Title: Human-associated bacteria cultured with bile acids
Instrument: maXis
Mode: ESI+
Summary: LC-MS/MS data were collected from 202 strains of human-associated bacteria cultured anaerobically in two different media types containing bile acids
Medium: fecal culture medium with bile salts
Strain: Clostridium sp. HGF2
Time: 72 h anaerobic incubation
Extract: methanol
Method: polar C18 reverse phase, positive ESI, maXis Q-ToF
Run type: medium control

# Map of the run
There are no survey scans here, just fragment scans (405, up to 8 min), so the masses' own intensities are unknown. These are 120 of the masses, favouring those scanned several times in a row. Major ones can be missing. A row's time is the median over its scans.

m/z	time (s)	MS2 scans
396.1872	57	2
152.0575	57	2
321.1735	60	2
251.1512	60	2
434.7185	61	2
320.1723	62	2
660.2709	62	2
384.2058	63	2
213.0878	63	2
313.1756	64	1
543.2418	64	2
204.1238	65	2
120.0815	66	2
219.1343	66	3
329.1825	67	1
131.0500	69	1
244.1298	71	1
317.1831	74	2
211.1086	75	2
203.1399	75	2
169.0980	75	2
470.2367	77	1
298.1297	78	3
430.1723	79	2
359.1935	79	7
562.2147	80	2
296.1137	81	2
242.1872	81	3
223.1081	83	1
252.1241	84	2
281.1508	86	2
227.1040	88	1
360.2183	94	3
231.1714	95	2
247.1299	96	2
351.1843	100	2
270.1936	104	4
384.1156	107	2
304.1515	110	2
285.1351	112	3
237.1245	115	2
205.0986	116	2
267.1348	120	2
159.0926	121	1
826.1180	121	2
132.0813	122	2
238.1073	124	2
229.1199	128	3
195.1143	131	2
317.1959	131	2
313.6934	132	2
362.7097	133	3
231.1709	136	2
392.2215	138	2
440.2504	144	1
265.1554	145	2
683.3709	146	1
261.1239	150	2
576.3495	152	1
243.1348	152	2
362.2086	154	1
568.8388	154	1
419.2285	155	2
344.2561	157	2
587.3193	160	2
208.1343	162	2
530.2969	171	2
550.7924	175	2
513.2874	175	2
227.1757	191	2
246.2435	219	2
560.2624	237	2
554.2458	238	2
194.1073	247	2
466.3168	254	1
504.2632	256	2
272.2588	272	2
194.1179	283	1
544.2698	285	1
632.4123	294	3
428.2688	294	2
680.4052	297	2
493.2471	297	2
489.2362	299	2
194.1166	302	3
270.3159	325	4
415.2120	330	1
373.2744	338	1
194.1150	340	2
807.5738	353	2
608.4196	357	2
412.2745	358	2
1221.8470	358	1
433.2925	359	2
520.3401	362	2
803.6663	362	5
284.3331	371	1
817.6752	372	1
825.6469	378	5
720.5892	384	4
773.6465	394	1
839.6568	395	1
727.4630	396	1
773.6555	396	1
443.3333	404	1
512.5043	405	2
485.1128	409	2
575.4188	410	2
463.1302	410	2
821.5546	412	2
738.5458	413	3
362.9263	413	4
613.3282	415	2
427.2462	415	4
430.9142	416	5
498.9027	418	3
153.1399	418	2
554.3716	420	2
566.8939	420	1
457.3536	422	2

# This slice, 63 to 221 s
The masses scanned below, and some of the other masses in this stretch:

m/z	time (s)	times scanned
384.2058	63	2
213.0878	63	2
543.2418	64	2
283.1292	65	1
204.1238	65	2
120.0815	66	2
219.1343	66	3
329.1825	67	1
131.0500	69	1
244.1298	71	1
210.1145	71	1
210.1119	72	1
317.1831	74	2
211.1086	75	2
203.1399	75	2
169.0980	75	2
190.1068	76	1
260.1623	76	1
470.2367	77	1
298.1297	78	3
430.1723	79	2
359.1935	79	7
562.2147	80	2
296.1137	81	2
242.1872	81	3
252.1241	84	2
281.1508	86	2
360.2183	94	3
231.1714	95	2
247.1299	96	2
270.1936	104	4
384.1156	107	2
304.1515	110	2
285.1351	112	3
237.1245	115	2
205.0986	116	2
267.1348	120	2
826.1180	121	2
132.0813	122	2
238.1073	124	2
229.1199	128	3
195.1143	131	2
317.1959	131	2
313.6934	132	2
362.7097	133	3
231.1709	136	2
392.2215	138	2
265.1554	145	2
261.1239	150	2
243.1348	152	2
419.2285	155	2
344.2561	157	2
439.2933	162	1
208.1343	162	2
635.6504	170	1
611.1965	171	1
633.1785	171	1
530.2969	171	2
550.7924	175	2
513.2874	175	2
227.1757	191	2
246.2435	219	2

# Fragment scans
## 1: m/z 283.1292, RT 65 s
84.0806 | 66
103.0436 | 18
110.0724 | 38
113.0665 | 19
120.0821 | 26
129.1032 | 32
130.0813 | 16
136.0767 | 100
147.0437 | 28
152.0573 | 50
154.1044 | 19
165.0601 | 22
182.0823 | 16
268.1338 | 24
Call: Best ion formula, uncertain: C13H19N2O5+.

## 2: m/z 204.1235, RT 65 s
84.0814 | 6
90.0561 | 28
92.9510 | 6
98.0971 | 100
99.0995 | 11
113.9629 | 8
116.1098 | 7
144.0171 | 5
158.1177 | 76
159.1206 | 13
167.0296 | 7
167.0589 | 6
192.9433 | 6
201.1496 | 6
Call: Ion formula C9H18NO4+; adduct and structure open. This scan alone may not settle the call.
Peaks:
158.1177 C8H16NO2+ (CH2O2 lost)
98.0971 C6H12N+ (C3H6O4 lost)
84.0814 C5H10N+ (C4H8O4 lost)

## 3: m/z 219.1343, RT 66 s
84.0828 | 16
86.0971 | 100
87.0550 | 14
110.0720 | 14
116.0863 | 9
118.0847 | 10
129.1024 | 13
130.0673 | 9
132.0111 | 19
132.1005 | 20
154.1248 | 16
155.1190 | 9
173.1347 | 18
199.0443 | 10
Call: Best ion formula, uncertain: C9H19N2O4+. Class: Carboxylic acids and derivatives.
Chance of each structure for C9H18N2O4 [M+H]+:
13% Serylleucine, CC(C)CC(NC(=O)C(N)CO)C(=O)O
87% none of these
Peaks:
129.1024 C6H13N2O+ (C3H6O3 lost)
87.0550 C3H7N2O+ (C6H12O3 lost)
86.0971 C5H12N+ (C4H7NO4 lost)

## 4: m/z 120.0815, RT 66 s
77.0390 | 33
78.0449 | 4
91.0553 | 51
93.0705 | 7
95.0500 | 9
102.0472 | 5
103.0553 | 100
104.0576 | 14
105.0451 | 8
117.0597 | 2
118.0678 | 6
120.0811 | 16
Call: Best ion formula, uncertain: C8H10N+. This scan alone may not settle the call.

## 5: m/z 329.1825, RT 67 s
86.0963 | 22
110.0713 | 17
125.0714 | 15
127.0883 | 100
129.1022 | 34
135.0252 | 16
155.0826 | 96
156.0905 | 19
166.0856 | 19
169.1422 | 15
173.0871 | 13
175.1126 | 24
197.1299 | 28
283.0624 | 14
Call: Ion formula C14H25N4O5+; adduct and structure open. This scan alone may not settle the call.

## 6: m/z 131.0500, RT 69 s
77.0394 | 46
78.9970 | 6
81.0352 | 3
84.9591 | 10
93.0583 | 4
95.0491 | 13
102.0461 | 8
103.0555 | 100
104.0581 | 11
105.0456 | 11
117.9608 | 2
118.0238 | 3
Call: Ion formula C9H7O+; adduct and structure open. This scan alone may not settle the call.

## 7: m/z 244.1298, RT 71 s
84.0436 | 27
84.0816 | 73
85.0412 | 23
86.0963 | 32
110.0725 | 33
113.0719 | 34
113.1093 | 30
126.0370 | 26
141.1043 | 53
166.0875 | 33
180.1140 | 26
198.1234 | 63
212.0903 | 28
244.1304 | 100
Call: Ion formula C10H18N3O4+; adduct and structure open. This scan alone may not settle the call.

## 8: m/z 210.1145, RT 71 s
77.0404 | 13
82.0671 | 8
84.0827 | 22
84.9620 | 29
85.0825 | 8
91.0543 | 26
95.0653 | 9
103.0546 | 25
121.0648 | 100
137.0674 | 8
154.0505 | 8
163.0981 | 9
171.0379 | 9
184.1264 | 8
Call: Small ions: 154.0505 C7H8NO3+, 103.0546 C8H7+, 91.0543 C7H7+. Commonly read as 91.0543 (benzyl or tropylium), though other structures fit.

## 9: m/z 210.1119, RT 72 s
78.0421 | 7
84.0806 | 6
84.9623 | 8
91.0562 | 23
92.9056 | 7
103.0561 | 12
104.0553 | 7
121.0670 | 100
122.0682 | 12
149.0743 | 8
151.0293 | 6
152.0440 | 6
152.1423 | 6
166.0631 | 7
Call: Best ion formula, uncertain: C11H16NO3+. Some main peaks are unassigned, so the spectrum may be mixed.

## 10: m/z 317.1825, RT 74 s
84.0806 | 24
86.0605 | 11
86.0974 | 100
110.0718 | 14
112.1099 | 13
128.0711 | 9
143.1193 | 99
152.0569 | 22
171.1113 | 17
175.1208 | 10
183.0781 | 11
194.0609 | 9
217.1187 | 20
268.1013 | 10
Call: Likely formula C13H24N4O5 ([M+H]+, ion C13H25N4O5+). This scan alone may not settle the call.
Chance of each structure for C13H24N4O5 [M+H]+:
14% Gly-Leu-Gln, CC(C)CC(NC(=O)CN)C(=O)NC(CCC(N)=O)C(=O)O
10% Gly-Ile-Gln, CCC(C)C(NC(=O)CN)C(=O)NC(CCC(N)=O)C(=O)O
76% none of these
Peaks:
217.1187 C9H17N2O4+ (C4H8N2O lost)
183.0781 C11H9N3+•
128.0711 C6H10NO2+ (C7H15N3O3 lost)
110.0718 C5H8N3+
86.0974 C5H12N+
86.0605 C4H8NO+
84.0806 C5H10N+

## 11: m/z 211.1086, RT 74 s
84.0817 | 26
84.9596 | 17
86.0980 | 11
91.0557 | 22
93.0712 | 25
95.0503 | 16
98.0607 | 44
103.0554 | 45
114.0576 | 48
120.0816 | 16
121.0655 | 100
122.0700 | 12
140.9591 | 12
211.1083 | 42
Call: Best ion formula, uncertain: C10H15N2O3+. This scan alone may not settle the call.

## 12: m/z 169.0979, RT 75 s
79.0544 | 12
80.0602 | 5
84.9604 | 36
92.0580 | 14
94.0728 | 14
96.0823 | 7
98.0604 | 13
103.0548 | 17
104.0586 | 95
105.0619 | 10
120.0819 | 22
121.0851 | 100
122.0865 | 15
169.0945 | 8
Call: Best ion formula, uncertain: C8H13N2O2+.

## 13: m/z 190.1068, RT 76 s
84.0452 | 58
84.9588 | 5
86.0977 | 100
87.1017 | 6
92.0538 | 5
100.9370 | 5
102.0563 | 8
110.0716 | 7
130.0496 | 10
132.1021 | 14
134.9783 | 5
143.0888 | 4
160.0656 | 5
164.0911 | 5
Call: Ion formula C8H16NO4+; adduct and structure open. This scan alone may not settle the call.

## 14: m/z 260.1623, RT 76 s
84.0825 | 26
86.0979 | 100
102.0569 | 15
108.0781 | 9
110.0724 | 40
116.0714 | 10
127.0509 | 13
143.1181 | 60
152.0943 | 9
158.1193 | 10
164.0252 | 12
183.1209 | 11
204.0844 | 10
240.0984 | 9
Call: Ion formula C11H22N3O4+; adduct and structure open. This scan alone may not settle the call.

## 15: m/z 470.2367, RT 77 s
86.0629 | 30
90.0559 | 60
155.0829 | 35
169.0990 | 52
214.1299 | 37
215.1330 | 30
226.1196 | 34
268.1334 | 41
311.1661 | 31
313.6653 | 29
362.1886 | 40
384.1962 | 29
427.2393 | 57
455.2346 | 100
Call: Unknown.

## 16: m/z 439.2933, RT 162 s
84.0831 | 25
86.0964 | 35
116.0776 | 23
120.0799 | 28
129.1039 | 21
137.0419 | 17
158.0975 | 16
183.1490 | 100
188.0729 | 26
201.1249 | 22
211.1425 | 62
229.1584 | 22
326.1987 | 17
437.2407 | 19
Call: Best ion formula, uncertain: C22H39N4O5+. This scan alone may not settle the call.

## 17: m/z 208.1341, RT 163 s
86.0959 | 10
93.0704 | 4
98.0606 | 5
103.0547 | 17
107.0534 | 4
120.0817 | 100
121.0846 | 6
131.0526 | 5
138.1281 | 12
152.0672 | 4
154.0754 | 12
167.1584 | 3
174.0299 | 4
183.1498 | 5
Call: Ion formula C12H18NO2+; adduct and structure open. This scan alone may not settle the call.
Peaks:
138.1281 C9H16N+ (C3H2O2 lost)
120.0817 C8H10N+ (C4H8O2 lost)
103.0547 C8H7+ (C4H11NO2 lost)
98.0606 C5H8NO+ (C7H10O lost)
86.0959 C5H12N+ (C7H6O2 lost)

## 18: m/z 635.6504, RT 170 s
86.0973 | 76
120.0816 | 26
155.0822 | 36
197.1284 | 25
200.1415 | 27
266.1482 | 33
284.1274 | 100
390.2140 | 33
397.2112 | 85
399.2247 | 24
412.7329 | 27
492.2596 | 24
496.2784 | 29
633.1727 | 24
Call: Small ions: 120.0816 C8H10N+, 86.0973 C5H12N+. Commonly read as 120.0816 (phenylalanine immonium), 86.0973 (leucine or isoleucine immonium), though other structures fit.

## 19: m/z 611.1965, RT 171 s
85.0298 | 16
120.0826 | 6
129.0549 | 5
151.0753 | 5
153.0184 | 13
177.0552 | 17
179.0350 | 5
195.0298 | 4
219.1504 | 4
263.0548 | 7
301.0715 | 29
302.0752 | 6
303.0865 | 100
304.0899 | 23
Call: C28H34O15, [M+H]+: Hesperidin or an isomer (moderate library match). COc1ccc(C2CC(=O)c3c(O)cc(OC4OC(COC5OC(C)C(O)C(O)C5O)C(O)C(O)C4O)cc3O2)cc1O The spectrum does not separate it from Neohesperidin (COc1ccc(C2CC(=O)c3c(O)cc(OC4OC(CO)C(O)C(O)C4OC4OC(C)C(O)C(O)C4O)cc3O2)cc1O). (Flavonoids).
Peaks:
303.0865 C16H15O6+
301.0715 C16H13O6+
263.0548 C13H11O6+
195.0298 C9H7O5+
177.0552 C10H9O3+
153.0184 C7H5O4+
151.0753 C9H11O2+
129.0549 C6H9O3+

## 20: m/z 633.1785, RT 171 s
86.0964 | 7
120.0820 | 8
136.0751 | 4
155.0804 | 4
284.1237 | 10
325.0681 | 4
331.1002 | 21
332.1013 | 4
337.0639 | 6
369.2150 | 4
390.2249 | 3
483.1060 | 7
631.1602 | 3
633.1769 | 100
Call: Elutes with scan 19, and the two masses fit one molecule, C28H34O15, as [M+H]+ there and [M+Na]+ here. Without that clue: Small ions: 86.0964 C5H12N+. Commonly read as 86.0964 (leucine or isoleucine immonium), though other structures fit.

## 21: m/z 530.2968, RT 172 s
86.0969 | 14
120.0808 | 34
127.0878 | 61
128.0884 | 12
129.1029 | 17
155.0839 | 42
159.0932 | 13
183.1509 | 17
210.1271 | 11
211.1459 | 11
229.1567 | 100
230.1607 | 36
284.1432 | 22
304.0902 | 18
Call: Best ion formula, uncertain: C27H40N5O6+.
Chance of each structure for C27H39N5O6 [M+H]+:
7% CC(C)CC(NC(=O)C1CCCN1C(=O)C(Cc1ccccc1)NC(=O)C1CCCN1C(=O)CN)C(=O)O
7% CCC(C)C(NC(=O)C1CCCN1C(=O)C(Cc1ccccc1)NC(=O)C1CCCN1C(=O)CN)C(=O)O
86% none of these
Peaks:
284.1432 C21H18N+
229.1567 C14H19N3+•
210.1271 C15H16N+
129.1029 C6H13N2O+
120.0808 C8H10N+
86.0969 C5H12N+

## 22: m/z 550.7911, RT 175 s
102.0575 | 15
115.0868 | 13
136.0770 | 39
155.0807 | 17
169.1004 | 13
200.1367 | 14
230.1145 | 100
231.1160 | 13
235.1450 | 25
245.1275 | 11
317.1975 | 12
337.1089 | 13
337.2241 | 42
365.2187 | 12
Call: Small ions: 169.1004 C13H13+, 115.0868 C5H11N2O+.

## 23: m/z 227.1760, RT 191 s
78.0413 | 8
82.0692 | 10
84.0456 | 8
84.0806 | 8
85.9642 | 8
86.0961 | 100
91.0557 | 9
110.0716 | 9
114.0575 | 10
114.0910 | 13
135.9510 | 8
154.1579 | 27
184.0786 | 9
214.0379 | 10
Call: Best ion formula, uncertain: C12H23N2O2+. Class: Carboxylic acids and derivatives.
Peaks:
114.0910 C6H12NO+ (C6H11NO lost)
86.0961 C5H12N+ (C7H11NO2 lost)
84.0806 C5H10N+ (C7H13NO2 lost)

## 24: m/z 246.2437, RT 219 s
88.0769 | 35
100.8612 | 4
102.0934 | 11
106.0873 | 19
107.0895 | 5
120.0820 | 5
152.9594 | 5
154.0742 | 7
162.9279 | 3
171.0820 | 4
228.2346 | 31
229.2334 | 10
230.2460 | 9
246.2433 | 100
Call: Best ion formula, uncertain: C14H32NO2+.

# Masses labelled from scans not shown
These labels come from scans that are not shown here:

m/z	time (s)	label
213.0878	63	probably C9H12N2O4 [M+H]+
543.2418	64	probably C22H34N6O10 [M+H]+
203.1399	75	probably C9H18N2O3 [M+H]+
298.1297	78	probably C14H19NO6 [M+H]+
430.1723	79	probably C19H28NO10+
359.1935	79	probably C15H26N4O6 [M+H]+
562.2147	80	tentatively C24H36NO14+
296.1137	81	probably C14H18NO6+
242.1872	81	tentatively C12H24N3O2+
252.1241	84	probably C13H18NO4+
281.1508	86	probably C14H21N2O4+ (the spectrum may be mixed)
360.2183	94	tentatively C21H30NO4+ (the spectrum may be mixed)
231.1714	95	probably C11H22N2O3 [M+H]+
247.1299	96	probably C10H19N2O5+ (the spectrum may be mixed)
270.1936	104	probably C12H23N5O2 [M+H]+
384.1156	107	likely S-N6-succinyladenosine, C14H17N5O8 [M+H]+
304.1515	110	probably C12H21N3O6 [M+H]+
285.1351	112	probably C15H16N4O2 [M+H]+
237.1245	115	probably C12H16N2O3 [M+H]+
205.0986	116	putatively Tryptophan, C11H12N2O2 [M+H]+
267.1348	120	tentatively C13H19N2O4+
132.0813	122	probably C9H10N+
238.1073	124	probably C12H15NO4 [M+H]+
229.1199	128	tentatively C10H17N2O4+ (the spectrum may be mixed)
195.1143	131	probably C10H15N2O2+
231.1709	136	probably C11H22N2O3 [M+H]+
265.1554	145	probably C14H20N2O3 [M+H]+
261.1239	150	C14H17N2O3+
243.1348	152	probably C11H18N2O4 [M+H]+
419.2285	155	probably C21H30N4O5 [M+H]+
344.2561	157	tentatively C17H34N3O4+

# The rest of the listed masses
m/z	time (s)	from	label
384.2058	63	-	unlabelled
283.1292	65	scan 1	tentatively C13H19N2O5+
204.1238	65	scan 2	probably C9H18NO4+
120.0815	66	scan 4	tentatively C8H10N+
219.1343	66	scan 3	tentatively C9H19N2O4+
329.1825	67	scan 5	probably C14H25N4O5+
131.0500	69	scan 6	probably C9H7O+
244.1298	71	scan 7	probably C10H18N3O4+
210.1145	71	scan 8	unlabelled
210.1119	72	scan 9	tentatively C11H16NO3+ (the spectrum may be mixed)
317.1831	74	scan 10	probably C13H24N4O5 [M+H]+
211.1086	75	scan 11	tentatively C10H15N2O3+
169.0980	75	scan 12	tentatively C8H13N2O2+
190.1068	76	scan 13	probably C8H16NO4+
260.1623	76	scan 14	probably C11H22N3O4+
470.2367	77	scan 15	unlabelled
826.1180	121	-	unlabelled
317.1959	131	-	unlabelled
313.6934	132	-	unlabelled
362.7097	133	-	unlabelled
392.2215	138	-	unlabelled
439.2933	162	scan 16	tentatively C22H39N4O5+
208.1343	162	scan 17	probably C12H18NO2+
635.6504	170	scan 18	unlabelled
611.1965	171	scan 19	tentatively Hesperidin or an isomer, C28H34O15 [M+H]+
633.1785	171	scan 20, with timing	probably [M+Na]+ of the molecule that gives 611.1965 (tentatively Hesperidin or an isomer)
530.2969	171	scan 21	tentatively C27H40N5O6+
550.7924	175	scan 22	unlabelled
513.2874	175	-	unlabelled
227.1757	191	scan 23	tentatively C12H23N2O2+
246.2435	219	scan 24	tentatively C14H32NO2+

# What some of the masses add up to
- At 171 s, 2 masses probably come from one molecule, tentatively Hesperidin or an isomer (C28H34O15): 611.1965 [M+H]+ and 633.1785 [M+Na]+.